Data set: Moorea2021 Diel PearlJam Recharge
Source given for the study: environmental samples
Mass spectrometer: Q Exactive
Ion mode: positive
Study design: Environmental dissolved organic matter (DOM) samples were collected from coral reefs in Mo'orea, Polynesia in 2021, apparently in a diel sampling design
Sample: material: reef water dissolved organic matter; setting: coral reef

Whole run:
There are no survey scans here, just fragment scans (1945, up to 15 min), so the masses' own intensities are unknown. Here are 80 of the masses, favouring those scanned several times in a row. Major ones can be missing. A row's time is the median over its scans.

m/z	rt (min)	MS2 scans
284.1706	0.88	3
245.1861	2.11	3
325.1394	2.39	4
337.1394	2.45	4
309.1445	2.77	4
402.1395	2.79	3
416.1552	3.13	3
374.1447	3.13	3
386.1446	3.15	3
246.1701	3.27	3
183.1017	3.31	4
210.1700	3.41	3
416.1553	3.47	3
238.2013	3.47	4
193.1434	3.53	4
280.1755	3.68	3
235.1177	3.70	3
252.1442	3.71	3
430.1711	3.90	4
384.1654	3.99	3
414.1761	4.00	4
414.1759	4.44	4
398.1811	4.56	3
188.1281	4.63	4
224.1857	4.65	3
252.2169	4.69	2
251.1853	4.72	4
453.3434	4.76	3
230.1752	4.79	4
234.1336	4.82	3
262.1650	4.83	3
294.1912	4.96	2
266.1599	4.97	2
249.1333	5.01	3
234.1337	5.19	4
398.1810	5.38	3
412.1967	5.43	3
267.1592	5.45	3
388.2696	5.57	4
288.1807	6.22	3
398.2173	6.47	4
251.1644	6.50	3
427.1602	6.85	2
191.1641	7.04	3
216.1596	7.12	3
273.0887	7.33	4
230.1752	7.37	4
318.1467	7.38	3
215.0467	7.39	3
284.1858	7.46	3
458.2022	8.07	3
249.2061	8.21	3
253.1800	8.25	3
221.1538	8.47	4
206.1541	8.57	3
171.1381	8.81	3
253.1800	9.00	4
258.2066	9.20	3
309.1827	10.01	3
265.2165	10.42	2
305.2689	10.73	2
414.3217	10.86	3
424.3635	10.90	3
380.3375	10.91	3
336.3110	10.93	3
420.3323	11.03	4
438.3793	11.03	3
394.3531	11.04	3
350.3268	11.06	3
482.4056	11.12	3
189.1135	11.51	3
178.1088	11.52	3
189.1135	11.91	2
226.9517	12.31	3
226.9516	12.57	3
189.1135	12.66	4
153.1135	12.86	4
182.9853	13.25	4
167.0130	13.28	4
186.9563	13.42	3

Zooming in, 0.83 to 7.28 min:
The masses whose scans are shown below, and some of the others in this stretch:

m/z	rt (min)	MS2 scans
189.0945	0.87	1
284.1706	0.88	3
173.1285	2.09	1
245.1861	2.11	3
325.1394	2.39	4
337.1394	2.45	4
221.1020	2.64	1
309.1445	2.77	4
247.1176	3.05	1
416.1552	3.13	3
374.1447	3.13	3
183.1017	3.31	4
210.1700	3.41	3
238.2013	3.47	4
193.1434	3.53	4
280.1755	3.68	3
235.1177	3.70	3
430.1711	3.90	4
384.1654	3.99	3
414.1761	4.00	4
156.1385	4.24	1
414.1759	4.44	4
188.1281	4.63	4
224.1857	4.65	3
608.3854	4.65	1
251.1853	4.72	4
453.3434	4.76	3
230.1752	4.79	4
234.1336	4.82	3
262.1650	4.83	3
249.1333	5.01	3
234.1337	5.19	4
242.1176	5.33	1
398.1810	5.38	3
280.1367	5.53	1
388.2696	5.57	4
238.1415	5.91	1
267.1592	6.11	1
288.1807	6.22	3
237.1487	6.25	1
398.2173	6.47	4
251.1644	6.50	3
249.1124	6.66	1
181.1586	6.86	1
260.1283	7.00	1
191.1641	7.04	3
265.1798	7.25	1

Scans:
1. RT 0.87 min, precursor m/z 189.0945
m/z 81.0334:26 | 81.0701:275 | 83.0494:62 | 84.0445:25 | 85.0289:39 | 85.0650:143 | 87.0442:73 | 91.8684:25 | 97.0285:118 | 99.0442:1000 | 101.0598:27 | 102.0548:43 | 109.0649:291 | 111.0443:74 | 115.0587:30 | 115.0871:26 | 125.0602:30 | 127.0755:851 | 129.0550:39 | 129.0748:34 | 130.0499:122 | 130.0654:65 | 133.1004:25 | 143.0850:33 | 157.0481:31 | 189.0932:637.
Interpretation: Tentative composition C9H17O2S+. Confidence 0.75.
Annotated peaks: 189.0932 = precursor; 127.0755 = C7H11O2+ loss of C2H6S; 111.0443 = C6H7O2+; 109.0649 = C7H9O+; 99.0442 = C5H7O2+ loss of C4H10S; 97.0285 = C5H5O2+; 87.0442 = C4H7O2+; 85.0650 = C5H9O+; 83.0494 = C5H7O+; 81.0701 = C6H9+

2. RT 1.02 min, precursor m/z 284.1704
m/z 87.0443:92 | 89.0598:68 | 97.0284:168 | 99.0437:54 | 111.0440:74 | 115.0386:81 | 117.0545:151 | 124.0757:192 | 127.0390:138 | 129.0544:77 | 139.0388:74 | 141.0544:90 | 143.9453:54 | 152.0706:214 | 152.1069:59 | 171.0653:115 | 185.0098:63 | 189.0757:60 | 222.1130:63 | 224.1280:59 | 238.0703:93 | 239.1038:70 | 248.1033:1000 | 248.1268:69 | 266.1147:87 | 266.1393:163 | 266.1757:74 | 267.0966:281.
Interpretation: Tentative composition C11H26NO7+. This ion alone may not settle the call.

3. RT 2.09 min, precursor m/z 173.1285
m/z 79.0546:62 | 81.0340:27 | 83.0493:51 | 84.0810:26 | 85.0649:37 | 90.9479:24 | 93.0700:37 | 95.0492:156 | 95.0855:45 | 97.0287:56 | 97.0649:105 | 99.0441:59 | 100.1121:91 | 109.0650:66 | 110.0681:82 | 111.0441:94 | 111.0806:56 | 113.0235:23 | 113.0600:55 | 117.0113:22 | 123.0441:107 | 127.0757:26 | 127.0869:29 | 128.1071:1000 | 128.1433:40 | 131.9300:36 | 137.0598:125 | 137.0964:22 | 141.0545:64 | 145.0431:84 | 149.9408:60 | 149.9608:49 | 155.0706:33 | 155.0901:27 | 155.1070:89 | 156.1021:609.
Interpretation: Ion C8H17N2O2+, likely [M+H]+ of C8H16N2O2; structure open. Confidence 0.83.
Annotated peaks: 156.1021 = C8H14NO2+ loss of NH3; 128.1071 = C7H14NO+ loss of CH3NO; 113.0600 = C6H9O2+ loss of C2H8N2; 111.0806 = C7H11O+ loss of CH6N2O; 109.0650 = C7H9O+; 100.1121 = C6H14N+ loss of C2H3NO2; 99.0441 = C5H7O2+ loss of C3H10N2; 97.0649 = C6H9O+ loss of C2H8N2O; 95.0855 = C7H11+ loss of CH6N2O2; 95.0492 = C6H7O+; 83.0493 = C5H7O+ loss of C3H10N2O; 79.0546 = C6H7+

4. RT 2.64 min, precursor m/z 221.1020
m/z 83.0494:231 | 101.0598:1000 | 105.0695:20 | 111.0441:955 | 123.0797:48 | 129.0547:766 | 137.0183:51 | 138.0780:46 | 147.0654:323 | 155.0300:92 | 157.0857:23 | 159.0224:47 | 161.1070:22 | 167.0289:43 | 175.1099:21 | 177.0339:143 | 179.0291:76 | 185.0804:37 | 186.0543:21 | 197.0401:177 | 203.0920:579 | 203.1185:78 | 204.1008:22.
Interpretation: Ion C9H17O6+, likely [M+H]+ of C9H16O6; structure open. Confidence 0.96.
Annotated peaks: 203.0920 = C9H15O5+ loss of H2O; 147.0654 = C6H11O4+ loss of C3H6O2; 129.0547 = C6H9O3+ loss of C3H8O3; 123.0797 = C8H11O+; 111.0441 = C6H7O2+; 101.0598 = C5H9O2+; 83.0494 = C5H7O+
Candidates for C9H16O6 [M+H]+, with the chance of each: 6-(2,3-dihydroxypropoxy)-6-oxohexanoic acid, O=C(O)CCCCC(=O)OCC(O)CO, p=0.16; 6-(1,3-dihydroxypropan-2-yloxy)-6-oxohexanoic acid, O=C(O)CCCCC(=O)OC(CO)CO, p=0.04; not listed, p=0.80

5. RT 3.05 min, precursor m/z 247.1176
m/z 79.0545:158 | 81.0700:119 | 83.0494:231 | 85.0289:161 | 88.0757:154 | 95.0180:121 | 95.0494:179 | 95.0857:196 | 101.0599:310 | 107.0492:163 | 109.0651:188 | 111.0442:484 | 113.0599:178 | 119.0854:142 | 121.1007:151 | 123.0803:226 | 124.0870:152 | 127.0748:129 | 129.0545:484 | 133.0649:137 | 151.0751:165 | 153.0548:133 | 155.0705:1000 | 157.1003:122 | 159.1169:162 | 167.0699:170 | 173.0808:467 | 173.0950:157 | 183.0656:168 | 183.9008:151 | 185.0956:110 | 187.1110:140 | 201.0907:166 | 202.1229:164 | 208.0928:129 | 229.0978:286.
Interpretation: Tentative composition C11H19O6+. Confidence 0.78.
Annotated peaks: 183.0656 = C9H11O4+; 173.0808 = C8H13O4+ loss of C3H6O2; 167.0699 = C9H11O3+; 155.0705 = C8H11O3+ loss of C3H8O3; 153.0548 = C8H9O3+; 151.0751 = C9H11O2+; 133.0649 = C9H9O+; 129.0545 = C6H9O3+; 127.0748 = C7H11O2+; 123.0803 = C8H11O+; 121.1007 = C9H13+; 119.0854 = C9H11+; 113.0599 = C6H9O2+; 111.0442 = C6H7O2+; 109.0651 = C7H9O+; 107.0492 = C7H7O+; 101.0599 = C5H9O2+; 95.0857 = C7H11+; 95.0494 = C6H7O+; 85.0289 = C4H5O2+; 83.0494 = C5H7O+; 81.0700 = C6H9+; 79.0545 = C6H7+
Candidates for C11H18O6 [M+H]+, with the chance of each: COC(=O)CCC1(CC(=O)OC)COCCO1, p=0.13; COC(=O)CCC1(CCC(=O)OC)OCCO1, p=0.11; not listed, p=0.76

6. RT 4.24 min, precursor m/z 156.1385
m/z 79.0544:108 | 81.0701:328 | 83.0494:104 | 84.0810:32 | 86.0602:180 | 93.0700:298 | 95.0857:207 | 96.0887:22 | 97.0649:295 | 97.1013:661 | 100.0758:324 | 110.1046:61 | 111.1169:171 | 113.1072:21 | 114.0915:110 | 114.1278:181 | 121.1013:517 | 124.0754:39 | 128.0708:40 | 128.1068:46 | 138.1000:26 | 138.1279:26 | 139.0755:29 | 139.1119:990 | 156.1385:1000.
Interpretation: The ion is C9H18NO+. Confidence 1.00.
Annotated peaks: 156.1385 = precursor; 139.1119 = C9H15O+ loss of NH3; 128.1068 = C7H14NO+ loss of C2H4; 121.1013 = C9H13+ loss of H2O + NH3; 114.1278 = C7H16N+ loss of C2H2O; 114.0915 = C6H12NO+ loss of C3H6; 111.1169 = C8H15+ loss of CH3NO; 100.0758 = C5H10NO+ loss of C4H8; 97.1013 = C7H13+ loss of C2H5NO; 97.0649 = C6H9O+ loss of C3H9N; 95.0857 = C7H11+ loss of C2H7NO; 93.0700 = C7H9+; 86.0602 = C4H8NO+ loss of C5H10; 83.0494 = C5H7O+ loss of C4H11N; 81.0701 = C6H9+ loss of C3H9NO; 79.0544 = C6H7+

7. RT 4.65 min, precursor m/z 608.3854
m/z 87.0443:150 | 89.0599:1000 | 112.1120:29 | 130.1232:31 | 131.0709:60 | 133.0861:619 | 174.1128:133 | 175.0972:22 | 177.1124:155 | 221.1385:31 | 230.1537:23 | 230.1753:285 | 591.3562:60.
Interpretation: The ion is C26H58NO14+. Confidence 0.99. Likely class: Organooxygen compounds.
Annotated peaks: 230.1753 = C12H24NO3+; 177.1124 = C8H17O4+; 174.1128 = C8H16NO3+; 133.0861 = C6H13O3+; 131.0709 = C6H11O3+; 89.0599 = C4H9O2+; 87.0443 = C4H7O2+

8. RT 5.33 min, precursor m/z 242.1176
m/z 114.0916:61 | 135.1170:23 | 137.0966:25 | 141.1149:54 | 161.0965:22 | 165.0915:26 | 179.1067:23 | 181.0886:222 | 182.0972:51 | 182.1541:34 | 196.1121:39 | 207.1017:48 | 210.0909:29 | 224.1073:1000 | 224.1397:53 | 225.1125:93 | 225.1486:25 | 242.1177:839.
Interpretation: Ion C15H16NO2+, likely [M+H]+ of C15H15NO2; structure open. Confidence 0.90.
Annotated peaks: 242.1177 = precursor; 224.1073 = C15H14NO+ loss of H2O; 182.0972 = C13H12N+ loss of C2H4O2; 181.0886 = C13H11N+•
Candidates for C15H15NO2 [M+H]+, with the chance of each: Mefenamic acid, Cc1cccc(Nc2ccccc2C(=O)O)c1C, p=0.32; not listed, p=0.68

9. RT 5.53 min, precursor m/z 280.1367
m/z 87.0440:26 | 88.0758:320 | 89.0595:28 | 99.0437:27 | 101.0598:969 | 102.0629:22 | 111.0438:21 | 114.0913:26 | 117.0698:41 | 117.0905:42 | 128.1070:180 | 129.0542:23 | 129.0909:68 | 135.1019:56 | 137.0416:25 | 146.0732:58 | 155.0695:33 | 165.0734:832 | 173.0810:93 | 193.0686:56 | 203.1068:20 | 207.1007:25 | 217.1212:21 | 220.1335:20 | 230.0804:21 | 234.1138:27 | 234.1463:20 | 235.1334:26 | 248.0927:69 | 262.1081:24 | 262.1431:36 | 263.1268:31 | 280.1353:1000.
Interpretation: Best structure, with high confidence: 2-Methyl-4'-(methylthio)-2-morpholinopropiophenone, CSc1ccc(C(=O)C(C)(C)N2CCOCC2)cc1 (C15H21NO2S, [M+H]+). Confidence 0.93.
Annotated peaks: 280.1353 = precursor; 193.0686 = C11H13OS+ (piece *C(C)(C)C(=O)c1ccc(SC)cc1); 165.0734 = C10H13S+; 129.0909 = C7H13O2+; 128.1070 = C7H14NO+ (piece *C(C)(C)N1CCOCC1); 117.0905 = C6H13O2+; 117.0698 = C9H9+; 101.0598 = C5H9O2+; 88.0758 = C4H10NO+ (piece *N1CCOCC1)
Candidates for C15H21NO2S [M+H]+, with the chance of each: 2-Methyl-4'-(methylthio)-2-morpholinopropiophenone, CSc1ccc(C(=O)C(C)(C)N2CCOCC2)cc1, p=0.93; not listed, p=0.07

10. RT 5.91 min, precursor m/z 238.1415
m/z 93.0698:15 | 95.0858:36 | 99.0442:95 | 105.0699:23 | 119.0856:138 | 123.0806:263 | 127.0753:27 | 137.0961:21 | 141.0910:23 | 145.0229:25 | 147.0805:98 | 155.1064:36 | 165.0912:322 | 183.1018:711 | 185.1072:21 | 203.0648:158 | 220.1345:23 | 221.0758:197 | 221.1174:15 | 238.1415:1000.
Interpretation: The ion is C11H21NNaO3+. This ion alone may not settle the call. Confidence 0.97.
Annotated peaks: 238.1415 = precursor; 183.1018 = C10H15O3+; 165.0912 = C10H13O2+; 155.1064 = C9H15O2+ loss of C2H6NNaO; 147.0805 = C10H11O+; 123.0806 = C8H11O+; 119.0856 = C9H11+; 99.0442 = C5H7O2+; 95.0858 = C7H11+

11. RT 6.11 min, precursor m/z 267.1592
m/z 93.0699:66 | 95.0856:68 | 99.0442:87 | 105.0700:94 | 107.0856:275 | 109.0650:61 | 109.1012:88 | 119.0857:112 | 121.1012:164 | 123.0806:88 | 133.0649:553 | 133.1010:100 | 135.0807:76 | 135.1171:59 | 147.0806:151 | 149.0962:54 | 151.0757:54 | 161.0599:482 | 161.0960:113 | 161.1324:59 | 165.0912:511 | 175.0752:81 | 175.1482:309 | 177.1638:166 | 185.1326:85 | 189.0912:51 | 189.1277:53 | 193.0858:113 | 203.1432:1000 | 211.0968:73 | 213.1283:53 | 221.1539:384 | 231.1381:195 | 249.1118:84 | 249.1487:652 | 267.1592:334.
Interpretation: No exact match. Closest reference: Terrecyclic Acid, C=C1C(=O)CC2C3CCC(C(=O)O)C12CC3(C)C ([M+H]+ 249.1485), shifted by +18.0106 (+H2O). Ion formula C15H23O4+. The formula is firmer than the structure.
Annotated peaks: 267.1592 = precursor; 249.1487 = C15H21O3+ loss of H2O; 231.1381 = C15H19O2+ loss of 2 H2O; 221.1539 = C14H21O2+ loss of CH2O2; 213.1283 = C15H17O+ loss of 3 H2O; 211.0968 = C11H15O4+ loss of C4H8; 203.1432 = C14H19O+ loss of CH2O2 + H2O; 193.0858 = C11H13O3+ loss of C4H10O; 189.1277 = C13H17O+ loss of C2H6O3; 185.1326 = C14H17+; 175.1482 = C13H19+ loss of C2H4O4; 165.0912 = C10H13O2+; 161.1324 = C12H17+; 161.0960 = C11H13O+; 151.0757 = C9H11O2+; 149.0962 = C10H13O+; 147.0806 = C10H11O+; 135.1171 = C10H15+; 133.1010 = C10H13+; 133.0649 = C9H9O+; 123.0806 = C8H11O+; 121.1012 = C9H13+; 119.0857 = C9H11+; 109.0650 = C7H9O+; 107.0856 = C8H11+; 105.0700 = C8H9+; 95.0856 = C7H11+; 93.0699 = C7H9+

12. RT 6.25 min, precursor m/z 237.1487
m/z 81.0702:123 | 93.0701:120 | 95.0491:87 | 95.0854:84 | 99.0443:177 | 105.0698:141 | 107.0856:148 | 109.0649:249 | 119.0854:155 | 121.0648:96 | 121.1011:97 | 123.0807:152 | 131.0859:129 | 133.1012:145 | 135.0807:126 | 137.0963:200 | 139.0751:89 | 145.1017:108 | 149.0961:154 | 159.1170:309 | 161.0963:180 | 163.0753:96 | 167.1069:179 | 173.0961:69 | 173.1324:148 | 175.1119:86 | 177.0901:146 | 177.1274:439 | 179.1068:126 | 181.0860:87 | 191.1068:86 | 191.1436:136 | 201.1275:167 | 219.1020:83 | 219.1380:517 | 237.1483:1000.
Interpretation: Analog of parthenolide (C=C1C(=O)OC2C1CCC(C)=CCCC1(C)OC21); mass difference -12.0000, -C. Ion C14H21O3+, neutral C14H20O3. The formula is firmer than the structure.
Annotated peaks: 237.1483 = precursor; 219.1380 = C14H19O2+ loss of H2O; 201.1275 = C14H17O+ loss of 2 H2O; 191.1436 = C13H19O+ loss of CH2O2; 191.1068 = C12H15O2+ loss of C2H6O; 179.1068 = C11H15O2+ loss of C3H6O; 177.1274 = C12H17O+ loss of C2H4O2; 175.1119 = C12H15O+ loss of C2H6O2; 173.1324 = C13H17+ loss of CH2O2 + H2O; 173.0961 = C12H13O+; 163.0753 = C10H11O2+ loss of C4H10O; 161.0963 = C11H13O+ loss of C3H8O2; 159.1170 = C12H15+ loss of C2H6O3; 149.0961 = C10H13O+ loss of C4H8O2; 145.1017 = C11H13+ loss of C3H8O3; 139.0751 = C8H11O2+ loss of C6H10O; 135.0807 = C9H11O+; 133.1012 = C10H13+; 131.0859 = C10H11+; 123.0807 = C8H11O+; 121.1011 = C9H13+; 121.0648 = C8H9O+; 119.0854 = C9H11+; 109.0649 = C7H9O+; 107.0856 = C8H11+; 105.0698 = C8H9+; 95.0854 = C7H11+; 93.0701 = C7H9+; 81.0702 = C6H9+

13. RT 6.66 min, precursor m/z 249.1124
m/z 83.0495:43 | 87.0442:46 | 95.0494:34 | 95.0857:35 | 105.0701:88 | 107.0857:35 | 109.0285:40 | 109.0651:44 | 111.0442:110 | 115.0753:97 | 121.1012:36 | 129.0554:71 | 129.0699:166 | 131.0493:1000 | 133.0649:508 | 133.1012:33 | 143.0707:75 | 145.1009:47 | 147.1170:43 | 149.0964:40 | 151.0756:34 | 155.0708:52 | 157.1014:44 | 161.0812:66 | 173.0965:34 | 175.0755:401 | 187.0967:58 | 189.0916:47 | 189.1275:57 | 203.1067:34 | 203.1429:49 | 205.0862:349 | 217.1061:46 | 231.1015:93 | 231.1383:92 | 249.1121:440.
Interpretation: The ion is C14H17O4+. Confidence 1.00.
Annotated peaks: 249.1121 = precursor; 231.1015 = C14H15O3+ loss of H2O; 205.0862 = C12H13O3+ loss of C2H4O; 189.0916 = C12H13O2+ loss of C2H4O2; 175.0755 = C11H11O2+ loss of C3H6O2; 161.0812 = C7H13O4+ loss of C7H4; 157.1014 = C12H13+ loss of C2H4O4; 155.0708 = C8H11O3+ loss of C6H6O; 149.0964 = C10H13O+; 147.1170 = C11H15+; 145.1009 = C11H13+; 143.0707 = C7H11O3+; 133.0649 = C9H9O+; 131.0493 = C9H7O+; 129.0699 = C10H9+; 129.0554 = C6H9O3+; 115.0753 = C6H11O2+; 111.0442 = C6H7O2+; 109.0651 = C7H9O+; 109.0285 = C6H5O2+; 105.0701 = C8H9+; 87.0442 = C4H7O2+; 83.0495 = C5H7O+

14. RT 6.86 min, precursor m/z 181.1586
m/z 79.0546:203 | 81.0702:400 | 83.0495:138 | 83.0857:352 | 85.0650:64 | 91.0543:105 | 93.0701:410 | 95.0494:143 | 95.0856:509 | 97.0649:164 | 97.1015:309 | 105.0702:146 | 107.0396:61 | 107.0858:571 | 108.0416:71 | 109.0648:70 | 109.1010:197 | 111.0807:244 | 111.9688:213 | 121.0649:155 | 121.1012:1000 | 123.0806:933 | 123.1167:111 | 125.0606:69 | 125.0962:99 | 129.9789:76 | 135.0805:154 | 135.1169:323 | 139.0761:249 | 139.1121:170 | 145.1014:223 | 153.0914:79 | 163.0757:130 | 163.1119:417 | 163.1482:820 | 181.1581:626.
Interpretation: The ion is C12H21O+. Confidence 1.00.
Annotated peaks: 181.1581 = precursor; 163.1482 = C12H19+ loss of H2O; 139.1121 = C9H15O+ loss of C3H6; 135.1169 = C10H15+ loss of C2H6O; 125.0962 = C8H13O+ loss of C4H8; 123.1167 = C9H15+ loss of C3H6O; 123.0806 = C8H11O+ loss of C4H10; 121.1012 = C9H13+ loss of C3H8O; 111.0807 = C7H11O+ loss of C5H10; 109.1010 = C8H13+ loss of C4H8O; 109.0648 = C7H9O+ loss of C5H12; 107.0858 = C8H11+ loss of C4H10O; 97.1015 = C7H13+ loss of C5H8O; 97.0649 = C6H9O+ loss of C6H12; 95.0856 = C7H11+ loss of C5H10O; 95.0494 = C6H7O+ loss of C6H14; 93.0701 = C7H9+ loss of C5H12O; 91.0543 = C7H7+; 85.0650 = C5H9O+ loss of C7H12; 83.0857 = C6H11+ loss of C6H10O; 83.0495 = C5H7O+ loss of C7H14; 81.0702 = C6H9+; 79.0546 = C6H7+

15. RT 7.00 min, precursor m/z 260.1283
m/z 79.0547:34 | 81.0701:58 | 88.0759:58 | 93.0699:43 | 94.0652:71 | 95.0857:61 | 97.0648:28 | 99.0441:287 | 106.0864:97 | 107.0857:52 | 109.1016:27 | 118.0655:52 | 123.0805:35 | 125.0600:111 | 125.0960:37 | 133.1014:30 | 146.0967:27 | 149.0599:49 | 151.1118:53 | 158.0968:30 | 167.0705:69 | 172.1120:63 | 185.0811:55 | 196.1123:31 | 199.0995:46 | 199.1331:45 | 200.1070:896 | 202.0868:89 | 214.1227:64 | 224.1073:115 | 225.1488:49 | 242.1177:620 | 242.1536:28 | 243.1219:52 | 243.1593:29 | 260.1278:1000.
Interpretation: Ion C15H18NO3+, likely [M+H]+ of C15H17NO3; structure open. Confidence 0.87.
Annotated peaks: 260.1278 = precursor; 242.1177 = C15H16NO2+ loss of H2O; 224.1073 = C15H14NO+ loss of 2 H2O; 214.1227 = C14H16NO+ loss of CH2O2; 202.0868 = C12H12NO2+ loss of C3H6O; 200.1070 = C13H14NO+ loss of C2H4O2; 172.1120 = C12H14N+ loss of C3H4O3; 167.0705 = C9H11O3+ loss of C6H7N; 151.1118 = C10H15O+; 149.0599 = C9H9O2+; 125.0960 = C8H13O+; 125.0600 = C7H9O2+; 118.0655 = C8H8N+; 107.0857 = C8H11+; 106.0864 = C4H12NO2+; 99.0441 = C5H7O2+; 95.0857 = C7H11+; 94.0652 = C6H8N+; 93.0699 = C7H9+; 88.0759 = C4H10NO+; 81.0701 = C6H9+

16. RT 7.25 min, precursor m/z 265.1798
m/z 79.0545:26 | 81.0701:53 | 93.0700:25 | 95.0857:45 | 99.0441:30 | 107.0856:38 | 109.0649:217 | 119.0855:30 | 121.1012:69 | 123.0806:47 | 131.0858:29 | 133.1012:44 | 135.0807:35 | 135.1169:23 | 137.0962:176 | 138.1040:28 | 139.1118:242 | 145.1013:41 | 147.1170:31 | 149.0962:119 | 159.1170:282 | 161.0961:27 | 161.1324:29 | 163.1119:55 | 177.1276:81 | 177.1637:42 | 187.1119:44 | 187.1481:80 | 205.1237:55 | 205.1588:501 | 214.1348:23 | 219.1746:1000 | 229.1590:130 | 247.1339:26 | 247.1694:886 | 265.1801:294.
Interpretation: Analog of Valerenic acid (CC(=CC1CCC(C)C2CCC(C)=C12)C(=O)O); mass difference +30.0106, +CH2O. Formula C16H24O3, [M+H]+. The formula is firmer than the structure.
Annotated peaks: 265.1801 = precursor; 247.1694 = C16H23O2+ loss of H2O; 229.1590 = C16H21O+ loss of 2 H2O; 219.1746 = C15H23O+ loss of CH2O2; 187.1119 = C13H15O+; 177.1276 = C12H17O+ loss of C4H8O2; 163.1119 = C11H15O+; 161.1324 = C12H17+; 161.0961 = C11H13O+; 159.1170 = C12H15+; 149.0962 = C10H13O+; 147.1170 = C11H15+; 145.1013 = C11H13+; 139.1118 = C9H15O+; 137.0962 = C9H13O+; 135.1169 = C10H15+; 135.0807 = C9H11O+; 133.1012 = C10H13+; 123.0806 = C8H11O+; 121.1012 = C9H13+; 119.0855 = C9H11+; 109.0649 = C7H9O+; 107.0856 = C8H11+; 95.0857 = C7H11+; 93.0700 = C7H9+; 81.0701 = C6H9+

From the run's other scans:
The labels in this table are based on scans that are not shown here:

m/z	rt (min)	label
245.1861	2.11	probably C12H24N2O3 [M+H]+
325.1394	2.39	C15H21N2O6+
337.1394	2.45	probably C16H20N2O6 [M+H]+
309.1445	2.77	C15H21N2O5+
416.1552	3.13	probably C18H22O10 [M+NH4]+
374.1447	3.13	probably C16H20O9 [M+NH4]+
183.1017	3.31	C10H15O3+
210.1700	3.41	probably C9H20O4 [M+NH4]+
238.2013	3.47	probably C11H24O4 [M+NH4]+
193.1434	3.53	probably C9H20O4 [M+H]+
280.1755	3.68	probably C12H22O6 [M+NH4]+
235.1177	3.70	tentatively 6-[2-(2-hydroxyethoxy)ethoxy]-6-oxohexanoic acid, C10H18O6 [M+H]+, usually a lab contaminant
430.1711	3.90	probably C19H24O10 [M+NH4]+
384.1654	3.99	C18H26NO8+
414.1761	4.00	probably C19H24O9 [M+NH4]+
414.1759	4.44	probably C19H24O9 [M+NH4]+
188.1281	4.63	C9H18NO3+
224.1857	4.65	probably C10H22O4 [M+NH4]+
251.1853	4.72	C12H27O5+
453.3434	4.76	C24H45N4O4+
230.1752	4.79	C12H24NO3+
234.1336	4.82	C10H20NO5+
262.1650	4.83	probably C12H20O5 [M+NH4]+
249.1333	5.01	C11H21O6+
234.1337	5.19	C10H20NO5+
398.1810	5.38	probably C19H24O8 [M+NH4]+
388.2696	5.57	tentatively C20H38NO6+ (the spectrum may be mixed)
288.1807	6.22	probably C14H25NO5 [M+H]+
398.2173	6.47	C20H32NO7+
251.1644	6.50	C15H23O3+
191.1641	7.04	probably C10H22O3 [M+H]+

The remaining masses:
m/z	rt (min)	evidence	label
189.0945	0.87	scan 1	tentatively C9H17O2S+
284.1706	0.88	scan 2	tentatively C11H26NO7+
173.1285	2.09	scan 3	probably C8H16N2O2 [M+H]+
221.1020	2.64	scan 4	probably C9H16O6 [M+H]+
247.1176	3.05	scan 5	tentatively C11H19O6+
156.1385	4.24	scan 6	C9H18NO+
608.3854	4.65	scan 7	C26H58NO14+
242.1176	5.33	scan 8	probably C15H15NO2 [M+H]+
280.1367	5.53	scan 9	2-Methyl-4'-(methylthio)-2-morpholinopropiophenone, C15H21NO2S [M+H]+, usually a lab contaminant
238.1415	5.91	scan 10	probably C11H21NNaO3+
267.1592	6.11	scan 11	C15H23O4+
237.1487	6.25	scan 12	C14H21O3+
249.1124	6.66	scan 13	C14H17O4+
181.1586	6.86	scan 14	C12H21O+
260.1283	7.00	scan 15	probably C15H17NO3 [M+H]+
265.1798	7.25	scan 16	probably C16H24O3 [M+H]+